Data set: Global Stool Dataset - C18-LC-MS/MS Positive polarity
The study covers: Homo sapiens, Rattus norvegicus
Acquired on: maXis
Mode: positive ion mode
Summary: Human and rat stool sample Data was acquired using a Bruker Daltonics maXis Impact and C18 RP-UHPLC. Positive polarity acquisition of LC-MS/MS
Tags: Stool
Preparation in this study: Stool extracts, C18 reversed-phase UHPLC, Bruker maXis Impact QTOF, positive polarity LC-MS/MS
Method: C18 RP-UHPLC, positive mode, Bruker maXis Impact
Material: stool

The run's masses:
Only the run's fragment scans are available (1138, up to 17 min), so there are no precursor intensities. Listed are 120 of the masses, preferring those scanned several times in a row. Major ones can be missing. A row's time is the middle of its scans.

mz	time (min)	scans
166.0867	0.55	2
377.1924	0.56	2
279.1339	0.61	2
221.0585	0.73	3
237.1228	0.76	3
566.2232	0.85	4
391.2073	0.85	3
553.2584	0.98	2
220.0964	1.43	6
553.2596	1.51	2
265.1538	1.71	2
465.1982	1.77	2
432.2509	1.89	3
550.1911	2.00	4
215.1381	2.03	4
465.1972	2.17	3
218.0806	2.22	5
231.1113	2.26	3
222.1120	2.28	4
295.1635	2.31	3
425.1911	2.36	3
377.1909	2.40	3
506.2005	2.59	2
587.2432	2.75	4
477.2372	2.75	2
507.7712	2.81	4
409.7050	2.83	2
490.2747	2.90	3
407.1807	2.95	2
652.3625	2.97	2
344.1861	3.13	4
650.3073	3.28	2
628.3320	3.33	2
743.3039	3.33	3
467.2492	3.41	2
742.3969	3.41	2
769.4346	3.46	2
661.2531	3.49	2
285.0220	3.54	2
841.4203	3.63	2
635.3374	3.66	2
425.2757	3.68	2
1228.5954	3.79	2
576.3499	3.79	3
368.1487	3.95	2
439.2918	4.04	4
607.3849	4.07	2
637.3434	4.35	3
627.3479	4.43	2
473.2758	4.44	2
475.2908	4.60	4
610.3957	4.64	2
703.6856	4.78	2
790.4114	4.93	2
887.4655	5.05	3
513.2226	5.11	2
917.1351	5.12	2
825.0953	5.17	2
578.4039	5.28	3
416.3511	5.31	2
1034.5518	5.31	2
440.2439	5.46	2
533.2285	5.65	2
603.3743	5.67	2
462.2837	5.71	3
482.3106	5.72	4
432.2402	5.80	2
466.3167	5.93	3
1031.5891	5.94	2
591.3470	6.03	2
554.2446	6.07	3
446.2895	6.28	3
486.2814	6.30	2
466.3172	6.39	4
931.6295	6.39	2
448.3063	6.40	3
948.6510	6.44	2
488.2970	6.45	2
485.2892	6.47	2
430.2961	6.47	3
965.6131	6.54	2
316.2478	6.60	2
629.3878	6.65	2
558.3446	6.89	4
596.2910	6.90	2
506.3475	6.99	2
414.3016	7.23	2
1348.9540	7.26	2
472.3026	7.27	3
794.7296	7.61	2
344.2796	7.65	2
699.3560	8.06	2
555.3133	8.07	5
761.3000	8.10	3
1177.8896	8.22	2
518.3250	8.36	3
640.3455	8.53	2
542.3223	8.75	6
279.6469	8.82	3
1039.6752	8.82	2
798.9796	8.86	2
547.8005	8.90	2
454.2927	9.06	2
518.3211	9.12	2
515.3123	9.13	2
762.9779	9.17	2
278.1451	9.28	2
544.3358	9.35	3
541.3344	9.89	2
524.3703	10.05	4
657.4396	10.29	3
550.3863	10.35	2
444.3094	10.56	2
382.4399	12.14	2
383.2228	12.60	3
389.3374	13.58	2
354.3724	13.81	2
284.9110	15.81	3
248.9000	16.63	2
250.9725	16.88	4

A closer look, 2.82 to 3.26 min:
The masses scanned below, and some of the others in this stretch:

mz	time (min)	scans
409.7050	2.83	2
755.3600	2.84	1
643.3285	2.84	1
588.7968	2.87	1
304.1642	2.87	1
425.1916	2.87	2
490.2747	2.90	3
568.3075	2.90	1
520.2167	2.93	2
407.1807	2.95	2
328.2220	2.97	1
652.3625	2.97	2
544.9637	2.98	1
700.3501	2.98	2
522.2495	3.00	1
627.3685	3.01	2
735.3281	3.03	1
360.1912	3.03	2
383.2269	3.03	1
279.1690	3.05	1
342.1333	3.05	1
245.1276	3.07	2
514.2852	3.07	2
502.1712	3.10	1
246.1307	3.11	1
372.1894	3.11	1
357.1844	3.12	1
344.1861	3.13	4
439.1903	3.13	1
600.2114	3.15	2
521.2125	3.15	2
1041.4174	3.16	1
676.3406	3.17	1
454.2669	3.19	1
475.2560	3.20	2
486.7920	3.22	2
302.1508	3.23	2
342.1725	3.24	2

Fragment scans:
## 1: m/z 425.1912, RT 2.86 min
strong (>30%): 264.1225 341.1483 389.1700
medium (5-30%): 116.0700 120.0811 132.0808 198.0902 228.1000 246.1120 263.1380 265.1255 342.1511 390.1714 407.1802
C20H29N2O8+; most likely C20H28N2O8 as [M+H]+. No structure assigned. (p = 0.99). Class: Carboxylic acids and derivatives.
Fragment ions:
- 407.1802 C20H27N2O7+ loss of H2O
- 389.1700 C20H25N2O6+ loss of 2 H2O
- 341.1483 C19H21N2O4+
- 264.1225 C14H18NO4+
- 263.1380 C14H19N2O3+
- 246.1120 C14H16NO3+
- 228.1000 C14H14NO2+
- 198.0902 C13H12NO+
- 132.0808 C9H10N+
- 120.0811 C8H10N+
- 116.0700 C5H10NO2+
Possible structures for C20H28N2O8 [M+H]+ (probability):
- 19% O=C(CNC(Cc1ccccc1)C(=O)N1CCCC1C(=O)O)C(O)C(O)C(O)CO (in silico)
- 4% O=C(O)C1CCCN1C(=O)C(Cc1ccccc1)NCC1(O)OC(CO)C(O)C1O (in silico)
- 77% other

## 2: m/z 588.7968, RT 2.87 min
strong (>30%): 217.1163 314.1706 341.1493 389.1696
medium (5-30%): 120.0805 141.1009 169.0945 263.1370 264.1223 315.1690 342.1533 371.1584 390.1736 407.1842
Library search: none. No formula scored well. Small ions: 120.0805 C8H10N+.

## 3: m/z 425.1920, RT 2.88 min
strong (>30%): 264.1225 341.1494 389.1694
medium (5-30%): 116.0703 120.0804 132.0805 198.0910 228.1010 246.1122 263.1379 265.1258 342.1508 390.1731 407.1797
C20H29N2O8+; most likely C20H28N2O8 as [M+H]+. No structure assigned. (p = 0.99). Class: Carboxylic acids and derivatives.
Fragment ions:
- 407.1797 C20H27N2O7+ loss of H2O
- 389.1694 C20H25N2O6+ loss of 2 H2O
- 341.1494 C19H21N2O4+
- 264.1225 C14H18NO4+
- 263.1379 C14H19N2O3+
- 246.1122 C14H16NO3+
- 228.1010 C14H14NO2+
- 198.0910 C13H12NO+
- 132.0805 C9H10N+
- 120.0804 C8H10N+
- 116.0703 C5H10NO2+
Possible structures for C20H28N2O8 [M+H]+ (probability):
- 19% O=C(CNC(Cc1ccccc1)C(=O)N1CCCC1C(=O)O)C(O)C(O)C(O)CO (in silico)
- 4% O=C(O)C1CCCN1C(=O)C(Cc1ccccc1)NCC1(O)OC(CO)C(O)C1O (in silico)
- 77% other

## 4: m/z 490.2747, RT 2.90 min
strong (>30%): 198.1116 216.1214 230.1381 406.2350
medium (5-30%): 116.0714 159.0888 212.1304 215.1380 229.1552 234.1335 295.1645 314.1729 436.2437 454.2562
Ion formula probably C22H40N3O9+. This scan alone may not settle the call. (p = 0.51).
Fragment ions:
- 454.2562 C22H36N3O7+ loss of 2 H2O
- 436.2437 C22H34N3O6+ loss of 3 H2O
- 406.2350 C21H32N3O5+
- 314.1729 C19H24NO3+
- 295.1645 C15H23N2O4+
- 234.1335 C10H20NO5+
- 230.1381 C11H20NO4+
- 229.1552 C11H21N2O3+
- 216.1214 C10H18NO4+
- 215.1380 C10H19N2O3+
- 212.1304 C14H16N2+•
- 198.1116 C10H16NO3+
- 116.0714 C5H10NO2+

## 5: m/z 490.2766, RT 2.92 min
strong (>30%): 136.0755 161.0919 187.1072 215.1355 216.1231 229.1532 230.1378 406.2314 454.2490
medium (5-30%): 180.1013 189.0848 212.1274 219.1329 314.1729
Ion formula probably C22H40N3O9+. This scan alone may not settle the call. (p = 0.73).
Fragment ions:
- 406.2314 C21H32N3O5+
- 314.1729 C19H24NO3+
- 230.1378 C11H20NO4+
- 229.1532 C11H21N2O3+
- 219.1329 C9H19N2O4+
- 216.1231 C10H18NO4+
- 212.1274 C11H18NO3+
- 187.1072 C8H15N2O3+
- 180.1013 C10H14NO2+
- 161.0919 C6H13N2O3+
- 136.0755 C8H10NO+

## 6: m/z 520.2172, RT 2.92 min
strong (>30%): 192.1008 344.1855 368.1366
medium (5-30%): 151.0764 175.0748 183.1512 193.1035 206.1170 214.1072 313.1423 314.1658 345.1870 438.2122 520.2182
Ion formula probably C26H34NO10+. (p = 0.80).
Fragment ions:
- 520.2182 C26H34NO10+ (precursor)
- 438.2122 C22H32NO8+ loss of C4H2O2
- 344.1855 C20H26NO4+
- 314.1658 C23H22O+•
- 313.1423 C19H21O4+
- 214.1072 C10H16NO4+
- 206.1170 C12H16NO2+
- 192.1008 C11H14NO2+
- 175.0748 C11H11O2+

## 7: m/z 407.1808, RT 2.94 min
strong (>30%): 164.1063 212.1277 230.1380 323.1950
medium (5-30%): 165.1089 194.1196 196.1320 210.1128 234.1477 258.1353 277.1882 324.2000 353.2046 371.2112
Ion formula probably C20H27N2O7+. Another ion of the same compound would help confirm this. (p = 0.85).
Fragment ions:
- 323.1950 C17H27N2O4+ loss of C3O3
- 258.1353 C15H18N2O2+•
- 234.1477 C14H20NO2+
- 230.1380 C11H20NO4+
- 212.1277 C11H18NO3+
- 210.1128 C11H16NO3+
- 196.1320 C11H18NO2+
- 164.1063 C10H14NO+

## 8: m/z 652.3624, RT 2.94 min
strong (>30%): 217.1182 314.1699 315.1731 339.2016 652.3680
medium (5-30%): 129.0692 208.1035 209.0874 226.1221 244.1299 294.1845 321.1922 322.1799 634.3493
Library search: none. No formula scored well. Neutral losses: H2O to 634.3493. Small ions: 129.0692 C10H9+.

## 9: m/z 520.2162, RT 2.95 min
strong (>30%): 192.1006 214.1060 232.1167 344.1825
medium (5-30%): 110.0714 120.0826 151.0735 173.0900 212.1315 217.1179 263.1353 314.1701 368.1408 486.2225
Ion formula probably C26H34NO10+. (p = 0.56).
Fragment ions:
- 368.1408 C25H20O3+•
- 314.1701 C16H26O6+•
- 232.1167 C10H18NO5+
- 214.1060 C10H16NO4+
- 192.1006 C11H14NO2+

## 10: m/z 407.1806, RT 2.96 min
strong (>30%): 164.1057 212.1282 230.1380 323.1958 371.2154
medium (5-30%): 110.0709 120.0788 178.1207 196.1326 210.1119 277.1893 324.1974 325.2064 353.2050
Ion formula probably C20H27N2O7+. Another ion of the same compound would help confirm this. (p = 0.79).
Fragment ions:
- 323.1958 C17H27N2O4+ loss of C3O3
- 277.1893 C16H25N2O2+
- 230.1380 C11H20NO4+
- 212.1282 C11H18NO3+
- 210.1119 C11H16NO3+
- 196.1326 C11H18NO2+
- 164.1057 C10H14NO+

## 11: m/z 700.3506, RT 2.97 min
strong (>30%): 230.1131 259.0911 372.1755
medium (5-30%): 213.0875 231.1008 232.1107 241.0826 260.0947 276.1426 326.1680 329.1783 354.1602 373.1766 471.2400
Tentatively CCC(C)C(NC(=O)C(CCC(=O)O)NC(=O)C(N)CCC(=O)O)C(=O)NC(C(=O)N1CCCC1C(=O)NC(CC(N)=O)C(=O)O)C(C)C or a related isomer (C30H49N7O12, [M+H]+). (p = 0.52).
Fragment ions:
- 259.0911 C10H15N2O6+
- 232.1107 C17H14N+
- 231.1008 C14H15O3+
Possible structures for C30H49N7O12 [M+H]+ (probability):
- 33% CCC(C)C(NC(=O)C(CCC(=O)O)NC(=O)C(N)CCC(=O)O)C(=O)NC(C(=O)N1CCCC1C(=O)NC(CC(N)=O)C(=O)O)C(C)C
- 67% other

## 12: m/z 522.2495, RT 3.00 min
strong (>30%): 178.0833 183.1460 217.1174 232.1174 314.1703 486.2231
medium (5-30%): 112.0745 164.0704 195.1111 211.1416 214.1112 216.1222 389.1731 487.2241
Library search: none. No formula scored well.

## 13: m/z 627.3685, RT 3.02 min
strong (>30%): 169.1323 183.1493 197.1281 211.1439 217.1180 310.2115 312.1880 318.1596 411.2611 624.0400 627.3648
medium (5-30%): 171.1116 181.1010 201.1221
Tentatively CCC(C)C(NC(=O)C1CCCN1C(=O)C(N)C(C)C)C(=O)NC(C(=O)N1CCCC1C(=O)NC(C(=O)O)C(C)O)C(C)O or a related isomer (C29H50N6O9, [M+H]+). (p = 0.52). Class: Polypeptides.
Fragment ions:
- 627.3648 C29H51N6O9+ (precursor)
- 312.1880 C10H26N5O6+
- 310.2115 C16H28N3O3+
- 211.1439 C11H19N2O2+
- 201.1221 C9H17N2O3+
- 197.1281 C10H17N2O2+
- 183.1493 C10H19N2O+
- 181.1010 C14H13+
- 171.1116 C8H15N2O2+
- 169.1323 C9H17N2O+
Possible structures for C29H50N6O9 [M+H]+ (probability):
- 38% CCC(C)C(NC(=O)C1CCCN1C(=O)C(N)C(C)C)C(=O)NC(C(=O)N1CCCC1C(=O)NC(C(=O)O)C(C)O)C(C)O
- 4% CC(C)CC(NC(=O)C1CCCN1C(=O)C(N)C(C)C)C(=O)NC(C(=O)N1CCCC1C(=O)NC(C(=O)O)C(C)O)C(C)O (in silico)
- 58% other

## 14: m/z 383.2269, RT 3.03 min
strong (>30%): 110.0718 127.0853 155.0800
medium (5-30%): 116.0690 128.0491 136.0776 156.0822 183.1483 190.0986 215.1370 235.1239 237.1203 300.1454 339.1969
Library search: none. No formula scored well. Small ions: 128.0491 C9H6N+.

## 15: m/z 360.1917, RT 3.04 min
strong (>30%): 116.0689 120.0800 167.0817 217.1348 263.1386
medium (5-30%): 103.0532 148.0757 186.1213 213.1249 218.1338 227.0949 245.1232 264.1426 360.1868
Tentatively Pro-Phe-Pro, O=C(NC(Cc1ccccc1)C(=O)N1CCCC1C(=O)O)C1CCCN1 or a related isomer (C19H25N3O4, [M+H]+). (p = 0.53). Class: Polypeptides.
Fragment ions:
- 360.1868 C19H26N3O4+ (precursor)
- 263.1386 C14H19N2O3+ loss of C5H7NO
- 227.0949 C14H13NO2+•
- 213.1249 C13H15N3+•
- 167.0817 C8H11N2O2+
- 148.0757 C9H10NO+
- 120.0800 C8H10N+
- 103.0532 C8H7+

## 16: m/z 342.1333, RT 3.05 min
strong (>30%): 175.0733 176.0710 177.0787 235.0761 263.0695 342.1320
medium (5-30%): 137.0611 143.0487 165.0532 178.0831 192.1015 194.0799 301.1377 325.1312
[M+H]+ of C19H19NO5; best candidate, uncertain: CN1CCc2cc(O)c(O)cc2C(=O)Cc2ccc3c(c2C1)OCO3. (p = 0.67).
Fragment ions:
- 342.1320 C19H20NO5+ (precursor)
- 325.1312 C19H19NO4+•
- 263.0695 C17H11O3+
- 235.0761 C16H11O2+
- 194.0799 C10H12NO3+
- 192.1015 C11H14NO2+
- 177.0787 C10H11NO2+•
- 176.0710 C10H10NO2+
- 165.0532 C9H9O3+
- 143.0487 C10H7O+
Possible structures for C19H19NO5 [M+H]+ (probability):
- 67% CN1CCc2cc(O)c(O)cc2C(=O)Cc2ccc3c(c2C1)OCO3
- 33% other

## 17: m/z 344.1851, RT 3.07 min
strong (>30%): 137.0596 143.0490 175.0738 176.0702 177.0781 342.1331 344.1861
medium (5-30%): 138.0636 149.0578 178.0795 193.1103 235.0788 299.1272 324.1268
Ion formula probably C20H26NO4+. (p = 0.87).
Fragment ions:
- 344.1861 C20H26NO4+ (precursor)
- 299.1272 C18H19O4+ loss of C2H7N
- 193.1103 C11H15NO2+•
- 177.0781 C10H11NO2+•
- 176.0702 C10H10NO2+
- 175.0738 C11H11O2+
- 143.0490 C10H7O+
- 137.0596 C8H9O2+

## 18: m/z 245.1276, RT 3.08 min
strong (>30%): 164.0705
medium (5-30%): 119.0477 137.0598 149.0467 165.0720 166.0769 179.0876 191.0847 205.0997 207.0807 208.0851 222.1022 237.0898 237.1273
C14H17N2O2+; most likely C14H16N2O2 as [M+H]+. No structure assigned. (p = 0.70).
Fragment ions:
- 164.0705 C9H10NO2+ loss of C5H7N
- 149.0467 C8H7NO2+•
- 137.0598 C8H9O2+

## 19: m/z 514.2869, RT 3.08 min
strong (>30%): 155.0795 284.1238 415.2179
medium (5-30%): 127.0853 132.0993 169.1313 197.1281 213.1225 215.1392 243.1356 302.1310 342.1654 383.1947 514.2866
C23H40N5O8+; most likely C23H39N5O8 as [M+H]+. No structure assigned. (p = 0.92).
Fragment ions:
- 514.2866 C23H40N5O8+ (precursor)
- 415.2179 C18H31N4O7+ loss of C5H9NO
- 383.1947 C22H27N2O4+
- 342.1654 C15H24N3O6+
- 302.1310 C7H20N5O8+
- 284.1238 C12H18N3O5+
- 215.1392 C10H19N2O3+
- 213.1225 C10H17N2O3+
- 197.1281 C10H17N2O2+
- 155.0795 C5H9N5O+•

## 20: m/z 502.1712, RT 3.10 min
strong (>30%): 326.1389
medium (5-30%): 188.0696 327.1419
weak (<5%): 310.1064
Ion formula probably C25H28NO10+. (p = 0.58).
Fragment ions:
- 326.1389 C19H20NO4+
- 310.1064 C18H16NO4+
- 188.0696 C11H10NO2+
Possible structures for C25H27NO10 [M+H]+ (probability):
- 15% COc1ccc(Cc2nccc3cc(OC4OC(C(=O)O)C(O)C(O)C4O)c(OC)cc23)cc1OC
- 85% other

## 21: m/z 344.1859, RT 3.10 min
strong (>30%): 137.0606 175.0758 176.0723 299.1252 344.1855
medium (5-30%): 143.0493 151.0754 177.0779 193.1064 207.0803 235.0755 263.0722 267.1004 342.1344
The ion is C20H26NO4+. (p = 0.99). Class: Isoquinolines and derivatives.
Fragment ions:
- 344.1855 C20H26NO4+ (precursor)
- 299.1252 C18H19O4+ loss of C2H7N
- 267.1004 C17H15O3+
- 177.0779 C10H11NO2+•
- 175.0758 C11H11O2+
- 151.0754 C9H11O2+
- 143.0493 C10H7O+
- 137.0606 C8H9O2+

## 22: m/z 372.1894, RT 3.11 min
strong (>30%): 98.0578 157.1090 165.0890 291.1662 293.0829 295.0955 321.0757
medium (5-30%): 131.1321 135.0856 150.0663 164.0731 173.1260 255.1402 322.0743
The ion is C18H27N3NaO4+. Another ion of the same compound would help confirm this.

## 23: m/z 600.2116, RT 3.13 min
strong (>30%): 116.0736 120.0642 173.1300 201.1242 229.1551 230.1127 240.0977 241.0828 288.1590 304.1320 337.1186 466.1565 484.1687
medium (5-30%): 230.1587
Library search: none. No formula scored well. Small ions: 120.0642 C4H10NO3+.

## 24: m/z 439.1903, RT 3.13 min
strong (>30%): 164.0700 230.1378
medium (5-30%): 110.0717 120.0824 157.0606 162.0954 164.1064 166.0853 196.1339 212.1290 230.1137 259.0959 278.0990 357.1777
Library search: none. No formula scored well.

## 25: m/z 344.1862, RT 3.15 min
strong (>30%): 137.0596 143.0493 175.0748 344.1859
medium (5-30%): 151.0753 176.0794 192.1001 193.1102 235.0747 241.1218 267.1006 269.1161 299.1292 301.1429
C20H26NO4+; most likely C20H26NO4 as [M]+. No structure assigned. (p = 0.91). Class: Isoquinolines and derivatives.
Fragment ions:
- 344.1859 C20H26NO4+ (precursor)
- 301.1429 C18H21O4+ loss of C2H5N
- 299.1292 C18H19O4+ loss of C2H7N
- 269.1161 C17H17O3+ loss of C3H9NO
- 267.1006 C17H15O3+
- 241.1218 C16H17O2+
- 193.1102 C11H15NO2+•
- 192.1001 C11H14NO2+
- 175.0748 C11H11O2+
- 151.0753 C9H11O2+
- 143.0493 C10H7O+
- 137.0596 C8H9O2+
Possible structures for C20H26NO4 [M]+ (probability):
- 6% COc1cc(CC2c3cc(O)c(OC)cc3CC[N+]2(C)C)ccc1O
- 5% Tembetarine, COc1ccc(CC2c3cc(O)c(OC)cc3CC[N+]2(C)C)cc1O
- 4% COc1ccc(CC2c3cc(OC)c(O)cc3CC[N+]2(C)C)cc1O
- 85% other

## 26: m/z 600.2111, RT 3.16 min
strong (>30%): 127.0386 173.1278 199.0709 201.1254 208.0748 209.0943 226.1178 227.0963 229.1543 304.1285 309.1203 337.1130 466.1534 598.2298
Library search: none. No formula scored well.

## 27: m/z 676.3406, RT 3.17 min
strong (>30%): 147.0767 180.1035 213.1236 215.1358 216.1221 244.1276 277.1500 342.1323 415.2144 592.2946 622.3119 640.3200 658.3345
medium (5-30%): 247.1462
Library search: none. No formula scored well. Neutral losses: 2 H2O to 640.3200.

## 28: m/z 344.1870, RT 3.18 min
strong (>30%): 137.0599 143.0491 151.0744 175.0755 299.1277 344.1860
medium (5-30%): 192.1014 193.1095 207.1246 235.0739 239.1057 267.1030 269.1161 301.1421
C20H26NO4+; most likely C20H26NO4 as [M]+. No structure assigned. (p = 0.92). Class: Isoquinolines and derivatives.
Fragment ions:
- 344.1860 C20H26NO4+ (precursor)
- 301.1421 C18H21O4+ loss of C2H5N
- 299.1277 C18H19O4+ loss of C2H7N
- 269.1161 C17H17O3+ loss of C3H9NO
- 267.1030 C17H15O3+
- 239.1057 C16H15O2+
- 207.1246 C12H17NO2+•
- 193.1095 C11H15NO2+•
- 192.1014 C11H14NO2+
- 175.0755 C11H11O2+
- 151.0744 C9H11O2+
- 143.0491 C10H7O+
- 137.0599 C8H9O2+
Possible structures for C20H26NO4 [M]+ (probability):
- 6% COc1cc(CC2c3cc(O)c(OC)cc3CC[N+]2(C)C)ccc1O
- 5% Tembetarine, COc1ccc(CC2c3cc(O)c(OC)cc3CC[N+]2(C)C)cc1O
- 4% COc1ccc(CC2c3cc(OC)c(O)cc3CC[N+]2(C)C)cc1O
- 85% other

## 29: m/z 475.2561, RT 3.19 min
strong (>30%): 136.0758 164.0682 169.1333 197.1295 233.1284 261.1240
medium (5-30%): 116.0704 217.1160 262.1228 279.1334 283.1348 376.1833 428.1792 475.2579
C24H35N4O6+; most likely C24H34N4O6 as [M+H]+. No structure assigned. This scan alone may not settle the call. (p = 0.74).
Fragment ions:
- 475.2579 C24H35N4O6+ (precursor)
- 376.1833 C19H26N3O5+ loss of C5H9NO
- 283.1348 C21H17N+•
- 279.1334 C14H19N2O4+
- 261.1240 C14H17N2O3+
- 233.1284 C13H17N2O2+
- 169.1333 C9H17N2O+
- 136.0758 C8H10NO+
- 116.0704 C5H10NO2+
Possible structures for C24H34N4O6 [M+H]+ (probability):
- 16% CC(C)C(N)C(=O)N1CCCC1C(=O)NC(Cc1ccc(O)cc1)C(=O)N1CCCC1C(=O)O (in silico)
- 84% other

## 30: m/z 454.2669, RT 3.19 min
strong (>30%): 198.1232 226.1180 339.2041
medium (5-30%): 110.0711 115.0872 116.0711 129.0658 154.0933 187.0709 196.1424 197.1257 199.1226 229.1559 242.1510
Ion formula probably C21H36N5O6+. (p = 0.53).
Fragment ions:
- 229.1559 C14H19N3+•
- 226.1180 C10H16N3O3+
- 199.1226 C13H15N2+
- 198.1232 C9H16N3O2+
- 197.1257 C8H15N5O+•
- 187.0709 C7H11N2O4+
- 129.0658 C5H9N2O2+
- 116.0711 C5H10NO2+
- 115.0872 C5H11N2O+
- 110.0711 C5H8N3+

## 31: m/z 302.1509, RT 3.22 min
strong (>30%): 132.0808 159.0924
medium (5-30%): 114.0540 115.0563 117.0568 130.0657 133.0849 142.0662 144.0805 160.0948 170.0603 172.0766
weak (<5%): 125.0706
[M+H]+ of C16H19N3O3; probably trp-pro, NC(Cc1c[nH]c2ccccc12)C(=O)N1CCCC1C(=O)O or a near isomer. (p = 0.83). Class: Carboxylic acids and derivatives.
Fragment ions:
- 172.0766 C11H10NO+
- 170.0603 C11H8NO+
- 159.0924 C10H11N2+
- 144.0805 C10H10N+
- 132.0808 C9H10N+
- 130.0657 C9H8N+
- 125.0706 C6H9N2O+
- 114.0540 C5H8NO2+

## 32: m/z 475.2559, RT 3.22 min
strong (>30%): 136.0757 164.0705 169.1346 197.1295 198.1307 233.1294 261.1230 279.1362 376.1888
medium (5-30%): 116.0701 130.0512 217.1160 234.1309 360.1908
C24H35N4O6+; most likely C24H34N4O6 as [M+H]+. No structure assigned. This scan alone may not settle the call. (p = 0.78).
Fragment ions:
- 360.1908 C19H26N3O4+
- 279.1362 C19H19O2+
- 261.1230 C14H17N2O3+
- 233.1294 C13H17N2O2+
- 197.1295 C10H17N2O2+
- 164.0705 C9H10NO2+
- 136.0757 C8H10NO+
- 130.0512 C8H6N2+•
- 116.0701 C5H10NO2+
Possible structures for C24H34N4O6 [M+H]+ (probability):
- 16% CC(C)C(N)C(=O)N1CCCC1C(=O)NC(Cc1ccc(O)cc1)C(=O)N1CCCC1C(=O)O (in silico)
- 84% other

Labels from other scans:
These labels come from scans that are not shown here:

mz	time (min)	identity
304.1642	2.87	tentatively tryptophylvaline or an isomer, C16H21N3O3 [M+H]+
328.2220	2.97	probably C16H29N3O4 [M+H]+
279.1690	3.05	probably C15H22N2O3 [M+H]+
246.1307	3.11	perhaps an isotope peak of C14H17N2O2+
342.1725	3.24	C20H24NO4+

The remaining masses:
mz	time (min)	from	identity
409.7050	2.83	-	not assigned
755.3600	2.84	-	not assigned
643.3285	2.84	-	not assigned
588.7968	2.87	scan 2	not assigned
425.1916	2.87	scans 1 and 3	probably C20H28N2O8 [M+H]+
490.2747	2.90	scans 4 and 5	tentatively C22H40N3O9+
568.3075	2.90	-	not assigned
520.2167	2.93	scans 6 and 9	tentatively C26H34NO10+
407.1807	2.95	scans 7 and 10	tentatively C20H27N2O7+
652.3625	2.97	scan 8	not assigned
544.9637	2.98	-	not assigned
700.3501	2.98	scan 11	tentatively CCC(C)C(NC(=O)C(CCC(=O)O)NC(=O)C(N)CCC(=O)O)C(=O)NC(C(=O)N1CCCC1C(=O)NC(CC(N)=O)C(=O)O)C(C)C or an isomer, C30H49N7O12 [M+H]+
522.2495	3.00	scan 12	not assigned
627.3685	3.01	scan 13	tentatively CCC(C)C(NC(=O)C1CCCN1C(=O)C(N)C(C)C)C(=O)NC(C(=O)N1CCCC1C(=O)NC(C(=O)O)C(C)O)C(C)O or an isomer, C29H50N6O9 [M+H]+
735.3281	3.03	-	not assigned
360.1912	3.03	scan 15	tentatively Pro-Phe-Pro or an isomer, C19H25N3O4 [M+H]+
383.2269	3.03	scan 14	not assigned
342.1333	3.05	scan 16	tentatively CN1CCc2cc(O)c(O)cc2C(=O)Cc2ccc3c(c2C1)OCO3, C19H19NO5 [M+H]+
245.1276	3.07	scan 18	probably C14H16N2O2 [M+H]+
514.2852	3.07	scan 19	probably C23H39N5O8 [M+H]+
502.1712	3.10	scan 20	tentatively C25H28NO10+
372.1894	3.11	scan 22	probably C18H27N3NaO4+
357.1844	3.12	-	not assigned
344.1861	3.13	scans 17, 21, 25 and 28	probably C20H26NO4 [M]+
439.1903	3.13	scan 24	not assigned
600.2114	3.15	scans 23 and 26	not assigned
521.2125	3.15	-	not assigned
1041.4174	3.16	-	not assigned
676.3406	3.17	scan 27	not assigned
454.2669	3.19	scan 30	tentatively C21H36N5O6+
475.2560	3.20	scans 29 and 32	probably C24H34N4O6 [M+H]+
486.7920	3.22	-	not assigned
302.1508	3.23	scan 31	likely trp-pro or an isomer, C16H19N3O3 [M+H]+